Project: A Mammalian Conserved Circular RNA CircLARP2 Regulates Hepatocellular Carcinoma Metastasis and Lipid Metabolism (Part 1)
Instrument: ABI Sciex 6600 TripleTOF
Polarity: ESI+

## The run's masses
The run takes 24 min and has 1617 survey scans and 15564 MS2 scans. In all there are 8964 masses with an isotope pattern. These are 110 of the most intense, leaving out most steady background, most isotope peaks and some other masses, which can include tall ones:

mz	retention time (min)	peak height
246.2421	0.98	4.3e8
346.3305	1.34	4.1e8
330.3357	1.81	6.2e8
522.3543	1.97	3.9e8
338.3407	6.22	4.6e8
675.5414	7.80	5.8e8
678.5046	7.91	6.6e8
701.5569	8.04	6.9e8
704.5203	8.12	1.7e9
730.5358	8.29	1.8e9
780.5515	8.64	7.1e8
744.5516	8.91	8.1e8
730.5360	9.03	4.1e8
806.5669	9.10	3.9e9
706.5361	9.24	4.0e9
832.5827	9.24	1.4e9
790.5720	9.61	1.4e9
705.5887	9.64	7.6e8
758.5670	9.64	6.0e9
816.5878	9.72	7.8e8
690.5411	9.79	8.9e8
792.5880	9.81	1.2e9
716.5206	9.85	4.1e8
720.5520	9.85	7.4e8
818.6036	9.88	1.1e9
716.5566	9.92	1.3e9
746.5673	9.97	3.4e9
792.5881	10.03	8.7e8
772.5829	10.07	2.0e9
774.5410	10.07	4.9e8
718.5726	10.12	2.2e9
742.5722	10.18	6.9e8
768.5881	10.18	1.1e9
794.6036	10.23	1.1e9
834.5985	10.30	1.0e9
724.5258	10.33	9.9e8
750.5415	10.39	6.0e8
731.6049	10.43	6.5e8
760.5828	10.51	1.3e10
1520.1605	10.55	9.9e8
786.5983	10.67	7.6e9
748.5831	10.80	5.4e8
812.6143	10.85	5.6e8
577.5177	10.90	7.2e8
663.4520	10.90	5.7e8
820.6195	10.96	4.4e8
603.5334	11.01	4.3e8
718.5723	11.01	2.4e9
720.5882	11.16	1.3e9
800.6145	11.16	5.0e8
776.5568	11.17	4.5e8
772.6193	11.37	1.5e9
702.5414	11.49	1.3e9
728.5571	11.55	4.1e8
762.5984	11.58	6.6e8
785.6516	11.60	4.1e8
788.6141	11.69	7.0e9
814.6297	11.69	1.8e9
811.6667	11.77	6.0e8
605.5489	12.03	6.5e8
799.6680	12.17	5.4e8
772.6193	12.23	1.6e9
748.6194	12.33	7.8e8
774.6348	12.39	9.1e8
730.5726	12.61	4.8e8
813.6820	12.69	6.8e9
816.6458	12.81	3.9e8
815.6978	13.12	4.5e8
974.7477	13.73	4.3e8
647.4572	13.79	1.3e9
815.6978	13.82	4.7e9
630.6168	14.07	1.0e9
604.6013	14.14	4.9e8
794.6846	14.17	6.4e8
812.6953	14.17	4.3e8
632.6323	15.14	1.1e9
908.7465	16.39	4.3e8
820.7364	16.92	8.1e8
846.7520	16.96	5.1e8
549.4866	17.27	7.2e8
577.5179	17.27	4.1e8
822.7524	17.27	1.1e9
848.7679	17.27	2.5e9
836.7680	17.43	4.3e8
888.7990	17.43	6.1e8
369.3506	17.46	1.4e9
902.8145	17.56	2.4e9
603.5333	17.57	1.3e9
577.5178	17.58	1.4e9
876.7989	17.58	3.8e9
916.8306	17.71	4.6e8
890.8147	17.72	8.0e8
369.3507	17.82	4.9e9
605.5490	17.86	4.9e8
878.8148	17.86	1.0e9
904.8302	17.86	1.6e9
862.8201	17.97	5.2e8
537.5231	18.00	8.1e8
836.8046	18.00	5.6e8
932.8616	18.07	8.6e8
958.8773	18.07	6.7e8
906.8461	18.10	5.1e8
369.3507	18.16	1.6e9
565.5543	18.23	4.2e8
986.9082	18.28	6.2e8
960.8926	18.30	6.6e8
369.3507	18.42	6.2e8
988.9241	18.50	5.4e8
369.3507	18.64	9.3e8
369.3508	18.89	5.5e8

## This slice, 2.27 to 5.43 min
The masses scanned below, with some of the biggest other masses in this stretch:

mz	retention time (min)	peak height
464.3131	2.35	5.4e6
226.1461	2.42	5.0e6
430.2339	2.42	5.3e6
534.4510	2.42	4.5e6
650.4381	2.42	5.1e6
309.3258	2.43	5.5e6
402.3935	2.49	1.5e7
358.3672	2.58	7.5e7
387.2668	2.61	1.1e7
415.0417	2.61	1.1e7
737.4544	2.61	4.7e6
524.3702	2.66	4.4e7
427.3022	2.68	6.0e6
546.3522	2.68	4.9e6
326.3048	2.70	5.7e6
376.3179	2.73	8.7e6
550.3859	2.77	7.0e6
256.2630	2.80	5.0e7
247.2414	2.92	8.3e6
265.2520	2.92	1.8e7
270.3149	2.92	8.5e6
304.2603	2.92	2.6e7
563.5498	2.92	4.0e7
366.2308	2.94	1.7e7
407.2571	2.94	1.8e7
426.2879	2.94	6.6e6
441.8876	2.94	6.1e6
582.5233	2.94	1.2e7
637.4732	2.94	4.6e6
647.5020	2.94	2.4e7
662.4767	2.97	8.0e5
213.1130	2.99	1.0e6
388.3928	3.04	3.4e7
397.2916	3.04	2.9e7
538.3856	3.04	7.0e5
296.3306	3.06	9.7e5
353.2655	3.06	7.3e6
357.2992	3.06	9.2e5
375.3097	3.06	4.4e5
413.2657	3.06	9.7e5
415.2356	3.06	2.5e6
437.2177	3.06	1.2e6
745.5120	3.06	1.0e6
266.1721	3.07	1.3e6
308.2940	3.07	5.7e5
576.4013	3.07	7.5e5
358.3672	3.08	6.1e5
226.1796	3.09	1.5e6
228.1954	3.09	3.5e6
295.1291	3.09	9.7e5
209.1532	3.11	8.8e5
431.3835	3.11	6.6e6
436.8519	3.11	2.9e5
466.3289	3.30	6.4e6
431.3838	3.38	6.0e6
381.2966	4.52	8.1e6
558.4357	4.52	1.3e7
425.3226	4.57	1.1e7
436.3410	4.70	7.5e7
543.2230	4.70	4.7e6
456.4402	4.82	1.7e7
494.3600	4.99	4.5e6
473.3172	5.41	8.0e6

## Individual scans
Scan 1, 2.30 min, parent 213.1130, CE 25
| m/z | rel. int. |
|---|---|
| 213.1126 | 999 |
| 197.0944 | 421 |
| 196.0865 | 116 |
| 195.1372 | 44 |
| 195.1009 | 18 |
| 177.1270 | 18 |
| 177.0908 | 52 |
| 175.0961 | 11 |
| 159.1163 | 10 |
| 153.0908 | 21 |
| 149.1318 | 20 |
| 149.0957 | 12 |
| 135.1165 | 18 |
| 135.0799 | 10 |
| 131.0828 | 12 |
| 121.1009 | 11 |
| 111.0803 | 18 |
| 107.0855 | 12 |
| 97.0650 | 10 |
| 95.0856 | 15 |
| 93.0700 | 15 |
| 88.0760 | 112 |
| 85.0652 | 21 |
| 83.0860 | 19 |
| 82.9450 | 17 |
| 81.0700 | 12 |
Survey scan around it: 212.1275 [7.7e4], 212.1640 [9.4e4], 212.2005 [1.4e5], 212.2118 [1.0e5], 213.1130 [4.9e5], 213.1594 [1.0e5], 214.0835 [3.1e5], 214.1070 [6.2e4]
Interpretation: Ion C12H13N4+, likely [M+H]+ of C12H12N4; structure open.
Assigned peaks: m/z 213.1126 C12H13N4+ precursor | m/z 197.0944 C12H11N3+• | m/z 196.0865 C12H10N3+
Candidates for C12H12N4 [M+H]+, with the chance of each: 0.13 carbazole-3,6,9-triamine, Nc1ccc2c(c1)c1cc(N)ccc1n2N | 0.10 carbazole-2,7,9-triamine, Nc1ccc2c3ccc(N)cc3n(N)c2c1 | 0.05 5,10-dihydrophenazine-2,8-diamine, Nc1ccc2c(c1)Nc1cc(N)ccc1N2 | 0.05 biphenylene-2,3,6,7-tetramine, Nc1cc2c(cc1N)-c1cc(N)c(N)cc1-2 | 0.67 not listed

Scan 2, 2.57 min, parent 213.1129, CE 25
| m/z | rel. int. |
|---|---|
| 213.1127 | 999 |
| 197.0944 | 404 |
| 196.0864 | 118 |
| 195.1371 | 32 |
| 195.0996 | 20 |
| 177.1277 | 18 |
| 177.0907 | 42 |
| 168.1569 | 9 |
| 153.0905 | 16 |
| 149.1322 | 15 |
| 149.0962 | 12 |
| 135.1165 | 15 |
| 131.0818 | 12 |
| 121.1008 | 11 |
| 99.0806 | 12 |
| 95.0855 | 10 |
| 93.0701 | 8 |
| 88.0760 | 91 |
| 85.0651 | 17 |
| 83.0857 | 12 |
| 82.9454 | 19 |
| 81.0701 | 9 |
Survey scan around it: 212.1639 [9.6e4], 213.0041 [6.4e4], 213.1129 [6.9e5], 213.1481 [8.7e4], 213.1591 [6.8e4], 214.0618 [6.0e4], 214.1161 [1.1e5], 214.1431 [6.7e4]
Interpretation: Ion C12H13N4+, likely [M+H]+ of C12H12N4; structure open.
Assigned peaks: m/z 213.1127 C12H13N4+ precursor | m/z 197.0944 C12H11N3+• | m/z 196.0864 C12H10N3+
Candidates for C12H12N4 [M+H]+, with the chance of each: 0.13 carbazole-3,6,9-triamine, Nc1ccc2c(c1)c1cc(N)ccc1n2N | 0.10 carbazole-2,7,9-triamine, Nc1ccc2c3ccc(N)cc3n(N)c2c1 | 0.05 5,10-dihydrophenazine-2,8-diamine, Nc1ccc2c(c1)Nc1cc(N)ccc1N2 | 0.05 biphenylene-2,3,6,7-tetramine, Nc1cc2c(cc1N)-c1cc(N)c(N)cc1-2 | 0.67 not listed

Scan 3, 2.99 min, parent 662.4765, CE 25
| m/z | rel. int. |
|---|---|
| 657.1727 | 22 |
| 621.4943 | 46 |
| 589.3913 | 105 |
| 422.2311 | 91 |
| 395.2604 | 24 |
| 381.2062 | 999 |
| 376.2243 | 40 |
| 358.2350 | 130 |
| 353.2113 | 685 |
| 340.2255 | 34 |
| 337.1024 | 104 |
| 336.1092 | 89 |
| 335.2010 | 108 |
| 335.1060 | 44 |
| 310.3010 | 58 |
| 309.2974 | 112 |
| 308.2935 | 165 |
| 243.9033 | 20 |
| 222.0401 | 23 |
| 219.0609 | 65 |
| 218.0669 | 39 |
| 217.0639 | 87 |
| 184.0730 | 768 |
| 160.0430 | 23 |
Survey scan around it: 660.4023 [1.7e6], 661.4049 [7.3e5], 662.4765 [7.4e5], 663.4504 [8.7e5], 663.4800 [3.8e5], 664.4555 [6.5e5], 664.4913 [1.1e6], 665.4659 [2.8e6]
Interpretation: [M+H]+ of PC 27:1, C35H68NO8P (rule-based lipid annotation).
Assigned peaks: m/z 422.2311 C19H37NO7P+ | m/z 376.2243 C18H35NO5P+ | m/z 358.2350 C15H37NO6P+ | m/z 353.2113 C23H29O3+ | m/z 335.2010 C23H27O2+ | m/z 184.0730 C5H15NO4P+

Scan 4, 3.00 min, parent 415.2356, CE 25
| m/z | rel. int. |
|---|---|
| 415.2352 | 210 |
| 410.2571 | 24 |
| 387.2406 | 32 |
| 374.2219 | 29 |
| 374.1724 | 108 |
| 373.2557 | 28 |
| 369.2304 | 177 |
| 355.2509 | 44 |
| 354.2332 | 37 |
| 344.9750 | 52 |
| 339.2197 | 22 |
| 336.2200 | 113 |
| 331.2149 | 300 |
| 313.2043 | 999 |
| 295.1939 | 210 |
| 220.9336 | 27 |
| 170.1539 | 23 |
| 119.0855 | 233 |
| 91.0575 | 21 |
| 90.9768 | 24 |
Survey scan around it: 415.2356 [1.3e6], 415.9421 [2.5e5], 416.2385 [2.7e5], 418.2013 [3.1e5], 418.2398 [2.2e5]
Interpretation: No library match. No formula scored well. Neutral losses: CH2O2 to 369.2304. Fragments with one fitting formula: 119.0855 C9H11+.

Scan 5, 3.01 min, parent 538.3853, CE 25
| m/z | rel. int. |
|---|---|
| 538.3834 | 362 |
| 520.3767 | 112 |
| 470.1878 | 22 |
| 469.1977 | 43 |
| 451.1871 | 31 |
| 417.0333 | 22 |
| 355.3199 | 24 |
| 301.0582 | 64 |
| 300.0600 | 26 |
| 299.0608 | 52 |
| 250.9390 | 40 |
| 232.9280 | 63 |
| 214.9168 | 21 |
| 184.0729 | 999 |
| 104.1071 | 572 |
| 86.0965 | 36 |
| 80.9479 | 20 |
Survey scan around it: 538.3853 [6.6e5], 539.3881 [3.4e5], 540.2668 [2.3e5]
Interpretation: lysophosphatidylcholine; LPC 19:0; C27H56NO7P; [M+H]+.
Assigned peaks: m/z 538.3834 C27H57NO7P+ precursor | m/z 520.3767 C27H55NO6P+ | m/z 184.0729 C5H15NO4P+ | m/z 104.1071 C5H14NO+

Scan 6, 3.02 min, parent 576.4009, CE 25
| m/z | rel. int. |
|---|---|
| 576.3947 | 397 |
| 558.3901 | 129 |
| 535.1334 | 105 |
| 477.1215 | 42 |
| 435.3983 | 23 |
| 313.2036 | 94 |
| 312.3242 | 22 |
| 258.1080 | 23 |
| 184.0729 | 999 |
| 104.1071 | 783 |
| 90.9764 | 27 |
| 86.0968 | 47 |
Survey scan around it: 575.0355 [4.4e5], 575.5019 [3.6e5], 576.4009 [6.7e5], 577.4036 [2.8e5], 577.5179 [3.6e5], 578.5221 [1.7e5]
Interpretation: Fragments are those of a lysophosphatidylcholine. Mass fits LPC 22:2, C30H58NO7P, as [M+H]+.
Assigned peaks: m/z 184.0729 C5H15NO4P+ | m/z 104.1071 C5H14NO+ | m/z 86.0968 C5H12N+

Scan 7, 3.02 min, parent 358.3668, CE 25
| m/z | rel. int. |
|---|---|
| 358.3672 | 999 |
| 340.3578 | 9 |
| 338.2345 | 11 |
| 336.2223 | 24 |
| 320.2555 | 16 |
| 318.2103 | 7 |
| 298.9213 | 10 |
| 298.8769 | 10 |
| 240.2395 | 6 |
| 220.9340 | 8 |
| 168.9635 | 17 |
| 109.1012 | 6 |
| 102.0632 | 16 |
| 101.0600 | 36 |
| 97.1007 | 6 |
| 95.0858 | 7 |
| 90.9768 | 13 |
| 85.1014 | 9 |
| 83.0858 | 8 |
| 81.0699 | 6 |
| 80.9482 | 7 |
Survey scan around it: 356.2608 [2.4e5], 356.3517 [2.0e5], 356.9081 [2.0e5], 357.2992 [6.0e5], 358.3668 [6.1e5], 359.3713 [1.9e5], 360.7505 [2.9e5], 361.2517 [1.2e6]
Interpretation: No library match. No formula scored well. Neutral losses: H2O to 340.3578. Fragments with one fitting formula: 109.1012 C8H13+, 101.0600 C5H9O2+, 95.0858 C7H11+, 85.1014 C6H13+, 83.0858 C6H11+, 81.0699 C6H9+.

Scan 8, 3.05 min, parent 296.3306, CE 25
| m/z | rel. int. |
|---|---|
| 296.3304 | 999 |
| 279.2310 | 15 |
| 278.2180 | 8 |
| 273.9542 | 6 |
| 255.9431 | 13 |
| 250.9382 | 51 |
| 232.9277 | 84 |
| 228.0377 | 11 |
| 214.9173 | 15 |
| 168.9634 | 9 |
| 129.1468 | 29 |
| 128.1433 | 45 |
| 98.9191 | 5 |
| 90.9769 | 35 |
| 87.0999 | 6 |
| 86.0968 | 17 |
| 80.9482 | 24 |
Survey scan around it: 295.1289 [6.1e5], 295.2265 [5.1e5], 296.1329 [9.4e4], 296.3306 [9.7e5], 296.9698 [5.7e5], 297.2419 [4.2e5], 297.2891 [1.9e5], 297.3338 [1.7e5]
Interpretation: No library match. No formula scored well. Fragments with one fitting formula: 128.1433 C8H18N+, 86.0968 C5H12N+. Often a marker: 86.0968 (leucine or isoleucine immonium); isomers are possible.

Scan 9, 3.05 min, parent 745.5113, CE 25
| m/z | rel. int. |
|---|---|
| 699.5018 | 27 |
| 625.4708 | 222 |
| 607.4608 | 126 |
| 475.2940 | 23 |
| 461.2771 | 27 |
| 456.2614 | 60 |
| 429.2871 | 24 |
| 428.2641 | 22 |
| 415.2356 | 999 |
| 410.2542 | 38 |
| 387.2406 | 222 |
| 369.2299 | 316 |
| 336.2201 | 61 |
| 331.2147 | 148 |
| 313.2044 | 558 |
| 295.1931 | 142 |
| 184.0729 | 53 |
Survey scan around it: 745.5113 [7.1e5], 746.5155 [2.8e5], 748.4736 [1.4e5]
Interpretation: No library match. Candidate ion formulas, none certain: C39H74N2O9P+, score 0.36.

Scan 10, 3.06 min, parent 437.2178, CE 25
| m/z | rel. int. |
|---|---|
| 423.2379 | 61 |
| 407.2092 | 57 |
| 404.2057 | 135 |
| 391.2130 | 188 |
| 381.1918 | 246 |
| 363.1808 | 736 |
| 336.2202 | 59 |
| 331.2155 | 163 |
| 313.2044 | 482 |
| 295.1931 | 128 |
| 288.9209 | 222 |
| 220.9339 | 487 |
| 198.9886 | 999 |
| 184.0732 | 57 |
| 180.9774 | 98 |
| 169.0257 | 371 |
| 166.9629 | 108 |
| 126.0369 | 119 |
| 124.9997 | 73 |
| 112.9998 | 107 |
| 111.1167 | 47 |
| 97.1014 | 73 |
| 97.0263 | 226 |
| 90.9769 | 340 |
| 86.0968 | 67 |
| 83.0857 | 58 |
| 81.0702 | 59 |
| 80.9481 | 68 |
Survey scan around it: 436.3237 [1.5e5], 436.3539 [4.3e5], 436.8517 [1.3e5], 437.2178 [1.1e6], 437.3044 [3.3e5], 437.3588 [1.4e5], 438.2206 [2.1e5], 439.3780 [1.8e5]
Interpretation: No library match. No formula scored well. Neutral losses: CH2O2 to 391.2130. Fragments with one fitting formula: 97.1014 C7H13+, 86.0968 C5H12N+, 83.0857 C6H11+, 81.0702 C6H9+.

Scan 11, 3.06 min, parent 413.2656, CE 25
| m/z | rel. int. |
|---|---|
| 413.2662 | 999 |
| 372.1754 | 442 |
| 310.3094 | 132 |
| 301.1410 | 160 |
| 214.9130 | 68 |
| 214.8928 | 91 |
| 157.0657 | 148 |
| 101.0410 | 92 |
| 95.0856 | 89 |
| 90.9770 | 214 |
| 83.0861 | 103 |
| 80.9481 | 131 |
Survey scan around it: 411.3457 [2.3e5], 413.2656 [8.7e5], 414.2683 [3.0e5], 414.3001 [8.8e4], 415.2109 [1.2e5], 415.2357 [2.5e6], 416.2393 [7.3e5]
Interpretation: The ion is C21H42KO5+. Another ion of the same compound would help confirm this.

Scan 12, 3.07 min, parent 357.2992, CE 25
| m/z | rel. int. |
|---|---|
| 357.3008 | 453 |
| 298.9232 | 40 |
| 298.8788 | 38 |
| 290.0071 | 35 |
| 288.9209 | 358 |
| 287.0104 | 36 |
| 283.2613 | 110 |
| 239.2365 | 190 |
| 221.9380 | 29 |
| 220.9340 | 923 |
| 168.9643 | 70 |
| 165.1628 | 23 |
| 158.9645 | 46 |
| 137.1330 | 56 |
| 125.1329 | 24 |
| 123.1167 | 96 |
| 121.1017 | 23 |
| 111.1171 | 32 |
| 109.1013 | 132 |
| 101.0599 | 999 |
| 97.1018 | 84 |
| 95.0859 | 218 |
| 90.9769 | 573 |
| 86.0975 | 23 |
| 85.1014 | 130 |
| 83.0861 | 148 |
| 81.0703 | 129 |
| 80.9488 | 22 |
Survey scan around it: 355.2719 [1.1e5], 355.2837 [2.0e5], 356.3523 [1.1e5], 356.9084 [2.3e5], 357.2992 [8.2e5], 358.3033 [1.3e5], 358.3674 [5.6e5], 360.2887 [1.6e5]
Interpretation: Best ion formula, uncertain: C21H41O4+.

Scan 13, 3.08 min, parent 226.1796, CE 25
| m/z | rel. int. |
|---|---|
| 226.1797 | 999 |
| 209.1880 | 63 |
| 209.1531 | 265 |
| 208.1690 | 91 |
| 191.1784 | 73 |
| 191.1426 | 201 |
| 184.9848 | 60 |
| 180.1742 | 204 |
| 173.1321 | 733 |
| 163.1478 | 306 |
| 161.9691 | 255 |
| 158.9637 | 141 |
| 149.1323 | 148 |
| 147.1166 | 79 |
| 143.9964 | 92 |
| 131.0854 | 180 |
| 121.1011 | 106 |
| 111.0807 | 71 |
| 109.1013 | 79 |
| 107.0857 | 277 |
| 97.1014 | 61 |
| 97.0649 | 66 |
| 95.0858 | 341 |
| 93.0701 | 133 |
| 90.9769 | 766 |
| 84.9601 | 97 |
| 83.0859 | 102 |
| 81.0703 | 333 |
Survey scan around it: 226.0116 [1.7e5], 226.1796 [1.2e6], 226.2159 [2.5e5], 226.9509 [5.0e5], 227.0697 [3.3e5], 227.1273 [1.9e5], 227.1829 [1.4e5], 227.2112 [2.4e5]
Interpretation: The ion is C13H24NO2+.
Assigned peaks: m/z 226.1797 C13H24NO2+ precursor | m/z 209.1531 C13H21O2+ | m/z 208.1690 C13H22NO+ | m/z 191.1426 C13H19O+ | m/z 180.1742 C12H22N+ | m/z 173.1321 C13H17+ | m/z 163.1478 C12H19+ | m/z 149.1323 C11H17+ | m/z 147.1166 C11H15+ | m/z 131.0854 C10H11+ | m/z 121.1011 C9H13+ | m/z 111.0807 C7H11O+ | m/z 109.1013 C8H13+ | m/z 107.0857 C8H11+ | m/z 97.1014 C7H13+ | m/z 97.0649 C6H9O+ | m/z 95.0858 C7H11+ | m/z 93.0701 C7H9+ | m/z 83.0859 C6H11+ | m/z 81.0703 C6H9+

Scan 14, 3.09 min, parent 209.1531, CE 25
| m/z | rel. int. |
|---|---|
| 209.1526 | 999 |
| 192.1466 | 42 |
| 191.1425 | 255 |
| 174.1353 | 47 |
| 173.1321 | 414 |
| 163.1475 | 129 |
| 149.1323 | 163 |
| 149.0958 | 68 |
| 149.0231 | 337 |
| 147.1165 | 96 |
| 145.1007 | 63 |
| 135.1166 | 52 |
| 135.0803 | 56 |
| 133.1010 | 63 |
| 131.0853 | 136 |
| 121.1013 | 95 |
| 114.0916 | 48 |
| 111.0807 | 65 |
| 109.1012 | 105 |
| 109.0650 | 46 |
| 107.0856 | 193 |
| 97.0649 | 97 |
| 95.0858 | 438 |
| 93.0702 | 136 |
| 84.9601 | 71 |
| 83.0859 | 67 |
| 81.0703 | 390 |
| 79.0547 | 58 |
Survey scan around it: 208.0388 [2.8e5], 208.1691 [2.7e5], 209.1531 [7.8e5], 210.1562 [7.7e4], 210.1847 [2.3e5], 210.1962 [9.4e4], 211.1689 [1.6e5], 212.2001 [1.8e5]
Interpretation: Appears at about the same time as scan 13, whose fragments include this mass, so it may be a piece broken off in the ion source. From this scan alone: The ion is C13H21O2+.
Assigned peaks: m/z 209.1526 C13H21O2+ precursor | m/z 191.1425 C13H19O+ | m/z 173.1321 C13H17+ | m/z 163.1475 C12H19+ | m/z 149.1323 C11H17+ | m/z 149.0958 C10H13O+ | m/z 147.1165 C11H15+ | m/z 145.1007 C11H13+ | m/z 135.1166 C10H15+ | m/z 135.0803 C9H11O+ | m/z 133.1010 C10H13+ | m/z 131.0853 C10H11+ | m/z 121.1013 C9H13+ | m/z 111.0807 C7H11O+ | m/z 109.1012 C8H13+ | m/z 109.0650 C7H9O+ | m/z 107.0856 C8H11+ | m/z 97.0649 C6H9O+ | m/z 95.0858 C7H11+ | m/z 93.0702 C7H9+ | m/z 83.0859 C6H11+ | m/z 81.0703 C6H9+ | m/z 79.0547 C6H7+

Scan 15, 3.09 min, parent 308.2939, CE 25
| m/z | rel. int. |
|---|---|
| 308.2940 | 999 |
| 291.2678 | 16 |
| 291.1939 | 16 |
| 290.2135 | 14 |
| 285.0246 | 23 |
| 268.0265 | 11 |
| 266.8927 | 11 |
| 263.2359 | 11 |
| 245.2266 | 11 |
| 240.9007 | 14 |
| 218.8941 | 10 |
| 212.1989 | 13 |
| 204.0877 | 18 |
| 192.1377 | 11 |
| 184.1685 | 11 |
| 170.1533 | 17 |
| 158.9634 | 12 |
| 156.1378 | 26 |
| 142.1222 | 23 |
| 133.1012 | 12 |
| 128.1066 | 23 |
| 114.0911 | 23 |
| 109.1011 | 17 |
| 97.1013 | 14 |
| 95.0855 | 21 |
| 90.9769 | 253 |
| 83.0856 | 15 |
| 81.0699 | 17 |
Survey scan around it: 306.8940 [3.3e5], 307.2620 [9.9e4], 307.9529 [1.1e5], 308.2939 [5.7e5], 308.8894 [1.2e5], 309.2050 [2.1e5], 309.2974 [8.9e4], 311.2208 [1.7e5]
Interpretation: Best ion formula, uncertain: C20H38NO+.

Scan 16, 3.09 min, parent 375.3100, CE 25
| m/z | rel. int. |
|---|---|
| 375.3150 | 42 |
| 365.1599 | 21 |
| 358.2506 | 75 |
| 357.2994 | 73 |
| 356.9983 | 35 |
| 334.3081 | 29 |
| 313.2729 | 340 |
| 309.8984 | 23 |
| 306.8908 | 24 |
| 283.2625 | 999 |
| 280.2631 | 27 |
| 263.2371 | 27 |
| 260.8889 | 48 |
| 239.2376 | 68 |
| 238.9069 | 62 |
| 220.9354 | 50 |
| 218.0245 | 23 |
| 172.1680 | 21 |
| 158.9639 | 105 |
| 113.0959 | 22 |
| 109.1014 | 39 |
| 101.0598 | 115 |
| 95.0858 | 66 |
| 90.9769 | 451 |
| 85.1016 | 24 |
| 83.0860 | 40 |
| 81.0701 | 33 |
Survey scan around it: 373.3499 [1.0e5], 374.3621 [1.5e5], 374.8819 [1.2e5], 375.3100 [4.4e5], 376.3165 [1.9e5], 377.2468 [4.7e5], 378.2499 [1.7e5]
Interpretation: Appears at about the same time as scan 11, and the two masses fit one molecule, C21H42O5, as [M+K]+ there and [M+H]+ here. The ion is then C21H43O5+.
Assigned peaks: m/z 375.3150 C21H43O5+ precursor | m/z 357.2994 C21H41O4+ | m/z 283.2625 C18H35O2+ | m/z 239.2376 C16H31O+ | m/z 101.0598 C5H9O2+ | m/z 95.0858 C7H11+ | m/z 83.0860 C6H11+
Candidates for C21H42O5 [M+H]+, with the chance of each: 0.14 [2-hydroxy-3-(2-hydroxyethoxy)propyl] hexadecanoate, CCCCCCCCCCCCCCCC(=O)OCC(O)COCCO | 0.09 ethyl 16-(2,3-dihydroxypropoxy)hexadecanoate, CCOC(=O)CCCCCCCCCCCCCCCOCC(O)CO | 0.05 1-(2,3-dihydroxypropoxy)hexadecan-2-yl acetate, CCCCCCCCCCCCCCC(COCC(O)CO)OC(C)=O | 0.04 1,2-dihydroxypropyl 12-hydroxyoctadecanoate, CCCCCCC(O)CCCCCCCCCCC(=O)OC(O)C(C)O | 0.68 not listed

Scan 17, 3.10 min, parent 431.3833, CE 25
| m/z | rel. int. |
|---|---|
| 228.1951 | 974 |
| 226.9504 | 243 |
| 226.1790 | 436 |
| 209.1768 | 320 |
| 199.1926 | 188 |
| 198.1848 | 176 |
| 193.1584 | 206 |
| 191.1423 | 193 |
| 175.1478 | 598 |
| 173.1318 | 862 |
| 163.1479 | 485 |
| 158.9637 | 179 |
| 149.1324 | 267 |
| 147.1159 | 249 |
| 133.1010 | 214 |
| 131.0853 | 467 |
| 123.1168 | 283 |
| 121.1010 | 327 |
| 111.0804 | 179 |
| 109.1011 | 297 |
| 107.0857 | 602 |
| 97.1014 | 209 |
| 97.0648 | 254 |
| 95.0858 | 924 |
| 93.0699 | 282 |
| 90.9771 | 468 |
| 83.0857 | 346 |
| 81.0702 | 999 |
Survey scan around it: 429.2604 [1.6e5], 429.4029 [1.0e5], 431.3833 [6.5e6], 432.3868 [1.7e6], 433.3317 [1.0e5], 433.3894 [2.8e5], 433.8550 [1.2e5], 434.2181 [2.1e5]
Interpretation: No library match. No formula scored well. Fragments with one fitting formula: 163.1479 C12H19+, 149.1324 C11H17+, 133.1010 C10H13+, 131.0853 C10H11+, 123.1168 C9H15+, 121.1010 C9H13+, 111.0804 C7H11O+, 109.1011 C8H13+, 107.0857 C8H11+, 97.1014 C7H13+, 97.0648 C6H9O+, 95.0858 C7H11+, 93.0699 C7H9+, 83.0857 C6H11+, 81.0702 C6H9+.

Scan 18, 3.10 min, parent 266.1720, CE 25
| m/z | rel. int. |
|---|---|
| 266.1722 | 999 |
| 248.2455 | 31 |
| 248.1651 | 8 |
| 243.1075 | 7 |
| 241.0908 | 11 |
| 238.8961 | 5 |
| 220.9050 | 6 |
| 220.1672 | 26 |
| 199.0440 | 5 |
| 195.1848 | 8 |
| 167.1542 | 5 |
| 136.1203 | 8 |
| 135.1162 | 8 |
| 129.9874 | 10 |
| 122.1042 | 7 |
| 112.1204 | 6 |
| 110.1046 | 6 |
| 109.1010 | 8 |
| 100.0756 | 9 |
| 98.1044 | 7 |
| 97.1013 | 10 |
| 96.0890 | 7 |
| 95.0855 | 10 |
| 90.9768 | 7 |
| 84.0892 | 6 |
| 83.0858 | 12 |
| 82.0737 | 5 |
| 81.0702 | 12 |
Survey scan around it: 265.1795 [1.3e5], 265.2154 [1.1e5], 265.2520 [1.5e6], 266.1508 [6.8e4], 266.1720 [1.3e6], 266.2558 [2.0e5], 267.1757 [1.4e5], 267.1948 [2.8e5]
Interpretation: Best ion formula, uncertain: C13H25NNaO3+. This scan alone may not settle the call.

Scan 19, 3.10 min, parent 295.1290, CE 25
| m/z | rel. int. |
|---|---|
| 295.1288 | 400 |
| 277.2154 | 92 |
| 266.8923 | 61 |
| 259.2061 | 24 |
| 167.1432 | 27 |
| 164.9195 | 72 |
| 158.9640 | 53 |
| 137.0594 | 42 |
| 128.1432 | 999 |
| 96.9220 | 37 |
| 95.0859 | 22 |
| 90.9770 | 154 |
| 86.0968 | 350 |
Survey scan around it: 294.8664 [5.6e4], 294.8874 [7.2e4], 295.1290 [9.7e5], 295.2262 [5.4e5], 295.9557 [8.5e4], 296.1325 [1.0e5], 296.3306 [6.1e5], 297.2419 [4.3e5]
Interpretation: Ion C15H23N2S2+, likely [M+H]+ of C15H22N2S2; structure open.
Assigned peaks: m/z 295.1288 C15H23N2S2+ precursor | m/z 128.1432 C8H18N+ | m/z 86.0968 C5H12N+
Candidates for C15H22N2S2 [M+H]+, with the chance of each: 0.15 CC(C)N(CCSc1nc2ccccc2s1)C(C)C (in silico) | 0.04 N-(1,3-benzothiazol-2-ylsulfanyl)-N-butylbutan-1-amine, CCCCN(CCCC)Sc1nc2ccccc2s1 | 0.81 not listed

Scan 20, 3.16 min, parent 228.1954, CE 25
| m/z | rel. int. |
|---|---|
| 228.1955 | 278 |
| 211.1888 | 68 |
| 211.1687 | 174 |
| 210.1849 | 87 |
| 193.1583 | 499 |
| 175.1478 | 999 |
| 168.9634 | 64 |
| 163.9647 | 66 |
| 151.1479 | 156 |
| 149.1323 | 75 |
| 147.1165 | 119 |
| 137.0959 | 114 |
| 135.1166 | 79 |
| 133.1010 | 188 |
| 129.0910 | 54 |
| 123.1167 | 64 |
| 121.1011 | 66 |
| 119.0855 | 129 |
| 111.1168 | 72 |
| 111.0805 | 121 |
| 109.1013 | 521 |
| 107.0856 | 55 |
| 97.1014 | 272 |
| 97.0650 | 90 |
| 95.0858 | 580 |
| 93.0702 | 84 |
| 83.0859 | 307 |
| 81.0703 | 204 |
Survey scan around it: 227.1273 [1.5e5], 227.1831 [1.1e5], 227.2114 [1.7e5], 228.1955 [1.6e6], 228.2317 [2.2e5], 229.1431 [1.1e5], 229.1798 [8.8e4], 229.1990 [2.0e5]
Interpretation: The ion is C13H26NO2+. Class: Fatty Acyls.
Assigned peaks: m/z 228.1955 C13H26NO2+ precursor | m/z 211.1687 C13H23O2+ | m/z 210.1849 C13H24NO+ | m/z 193.1583 C13H21O+ | m/z 175.1478 C13H19+ | m/z 151.1479 C11H19+ | m/z 149.1323 C11H17+ | m/z 147.1165 C11H15+ | m/z 135.1166 C10H15+ | m/z 133.1010 C10H13+ | m/z 129.0910 C7H13O2+ | m/z 123.1167 C9H15+ | m/z 121.1011 C9H13+ | m/z 119.0855 C9H11+ | m/z 111.1168 C8H15+ | m/z 111.0805 C7H11O+ | m/z 109.1013 C8H13+ | m/z 107.0856 C8H11+ | m/z 97.1014 C7H13+ | m/z 97.0650 C6H9O+ | m/z 95.0858 C7H11+ | m/z 93.0702 C7H9+ | m/z 83.0859 C6H11+ | m/z 81.0703 C6H9+

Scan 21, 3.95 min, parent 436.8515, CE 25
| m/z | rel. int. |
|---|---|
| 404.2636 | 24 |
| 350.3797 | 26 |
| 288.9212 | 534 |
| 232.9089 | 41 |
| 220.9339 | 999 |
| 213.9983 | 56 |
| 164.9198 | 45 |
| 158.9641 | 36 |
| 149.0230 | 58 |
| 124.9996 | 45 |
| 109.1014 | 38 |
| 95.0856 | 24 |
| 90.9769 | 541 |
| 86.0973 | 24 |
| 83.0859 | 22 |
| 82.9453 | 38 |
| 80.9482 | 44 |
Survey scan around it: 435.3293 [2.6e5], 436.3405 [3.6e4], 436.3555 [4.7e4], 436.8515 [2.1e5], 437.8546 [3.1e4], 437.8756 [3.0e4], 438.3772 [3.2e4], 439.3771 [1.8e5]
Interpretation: Reads as inorganic or metal-containing ion.

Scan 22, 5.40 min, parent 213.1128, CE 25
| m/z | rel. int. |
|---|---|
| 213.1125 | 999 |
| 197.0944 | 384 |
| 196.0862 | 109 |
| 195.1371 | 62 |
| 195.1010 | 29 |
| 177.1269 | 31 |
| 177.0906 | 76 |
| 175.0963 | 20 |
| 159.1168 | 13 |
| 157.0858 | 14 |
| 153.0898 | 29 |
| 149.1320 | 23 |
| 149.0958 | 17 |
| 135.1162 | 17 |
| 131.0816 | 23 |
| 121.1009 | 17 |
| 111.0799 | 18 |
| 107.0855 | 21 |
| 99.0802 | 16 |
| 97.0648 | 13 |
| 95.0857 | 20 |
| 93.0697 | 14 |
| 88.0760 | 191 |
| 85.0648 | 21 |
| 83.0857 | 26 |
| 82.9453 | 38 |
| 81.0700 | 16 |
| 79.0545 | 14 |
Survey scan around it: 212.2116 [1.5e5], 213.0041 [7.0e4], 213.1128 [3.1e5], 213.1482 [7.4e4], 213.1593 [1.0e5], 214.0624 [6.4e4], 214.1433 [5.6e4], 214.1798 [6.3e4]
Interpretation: Ion C12H13N4+, likely [M+H]+ of C12H12N4; structure open.
Assigned peaks: m/z 213.1125 C12H13N4+ precursor | m/z 197.0944 C12H11N3+• | m/z 196.0862 C12H10N3+ | m/z 107.0855 C8H11+ | m/z 81.0700 C6H9+
Candidates for C12H12N4 [M+H]+, with the chance of each: 0.13 carbazole-3,6,9-triamine, Nc1ccc2c(c1)c1cc(N)ccc1n2N | 0.10 carbazole-2,7,9-triamine, Nc1ccc2c3ccc(N)cc3n(N)c2c1 | 0.05 5,10-dihydrophenazine-2,8-diamine, Nc1ccc2c(c1)Nc1cc(N)ccc1N2 | 0.05 biphenylene-2,3,6,7-tetramine, Nc1cc2c(cc1N)-c1cc(N)c(N)cc1-2 | 0.67 not listed

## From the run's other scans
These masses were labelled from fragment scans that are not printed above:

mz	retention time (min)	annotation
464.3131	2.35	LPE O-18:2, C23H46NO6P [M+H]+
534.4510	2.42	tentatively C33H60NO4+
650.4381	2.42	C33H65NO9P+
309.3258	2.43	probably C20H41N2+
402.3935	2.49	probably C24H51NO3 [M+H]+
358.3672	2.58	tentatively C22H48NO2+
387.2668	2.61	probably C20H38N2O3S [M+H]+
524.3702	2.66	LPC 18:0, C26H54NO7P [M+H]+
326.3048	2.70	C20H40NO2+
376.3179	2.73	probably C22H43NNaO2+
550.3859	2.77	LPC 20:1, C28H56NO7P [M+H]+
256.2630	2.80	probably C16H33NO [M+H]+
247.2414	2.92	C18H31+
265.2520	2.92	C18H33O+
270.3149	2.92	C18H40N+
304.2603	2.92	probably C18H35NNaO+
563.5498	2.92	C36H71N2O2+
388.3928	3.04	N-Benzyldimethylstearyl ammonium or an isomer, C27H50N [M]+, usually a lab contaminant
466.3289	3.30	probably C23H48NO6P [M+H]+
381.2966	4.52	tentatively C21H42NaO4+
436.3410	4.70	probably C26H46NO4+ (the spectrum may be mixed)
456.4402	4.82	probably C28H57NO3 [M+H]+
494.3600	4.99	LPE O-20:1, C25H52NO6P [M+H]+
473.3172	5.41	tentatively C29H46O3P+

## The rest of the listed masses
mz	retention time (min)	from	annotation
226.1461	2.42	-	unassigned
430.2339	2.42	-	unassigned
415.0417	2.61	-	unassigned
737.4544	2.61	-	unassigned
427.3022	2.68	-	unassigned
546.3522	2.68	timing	probably [M+Na]+ of the molecule that gives 524.3702 (LPC 18:0)
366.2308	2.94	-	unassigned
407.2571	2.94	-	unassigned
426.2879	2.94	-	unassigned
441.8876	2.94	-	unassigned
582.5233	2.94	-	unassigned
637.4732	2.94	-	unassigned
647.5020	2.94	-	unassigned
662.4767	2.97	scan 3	PC 27:1, C35H68NO8P [M+H]+
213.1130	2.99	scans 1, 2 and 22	probably C12H12N4 [M+H]+
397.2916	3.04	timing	probably [M+Na]+ of the molecule that gives 413.2657 (C21H42O5)
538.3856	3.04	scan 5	LPC 19:0, C27H56NO7P [M+H]+
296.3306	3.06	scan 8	unassigned
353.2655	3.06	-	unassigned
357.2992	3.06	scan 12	tentatively C21H41O4+
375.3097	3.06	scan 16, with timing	probably [M+H]+ of the molecule that gives 413.2657 (C21H42O5)
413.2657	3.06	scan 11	probably C21H42KO5+, which with 375.3097 and 397.2916 fits [M+K]+ of C21H42O5
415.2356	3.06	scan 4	unassigned
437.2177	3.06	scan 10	unassigned
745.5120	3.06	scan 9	unassigned
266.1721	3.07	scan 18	tentatively C13H25NNaO3+
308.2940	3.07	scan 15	tentatively C20H38NO+
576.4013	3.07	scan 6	LPC 22:2, C30H58NO7P [M+H]+
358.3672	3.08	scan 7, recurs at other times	unassigned (perhaps background, or a peak's tail)
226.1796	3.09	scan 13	C13H24NO2+
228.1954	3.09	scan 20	C13H26NO2+
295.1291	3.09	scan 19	probably C15H22N2S2 [M+H]+
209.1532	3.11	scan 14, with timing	C13H21O2+, probably an in-source fragment of the molecule that gives 226.1796 (C13H24NO2+)
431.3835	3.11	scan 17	unassigned
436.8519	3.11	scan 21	probably an inorganic or metal-containing ion
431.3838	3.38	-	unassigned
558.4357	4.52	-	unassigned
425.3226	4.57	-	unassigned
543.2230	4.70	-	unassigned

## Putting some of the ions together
- At 2.66 min, 2 masses probably come from one molecule, LPC 18:0 (C26H54NO7P): 524.3702 [M+H]+ and 546.3522 [M+Na]+.
- At 3.06 min, 3 masses probably come from one molecule, C21H42O5: 413.2657 [M+K]+, 375.3097 [M+H]+ and 397.2916 [M+Na]+.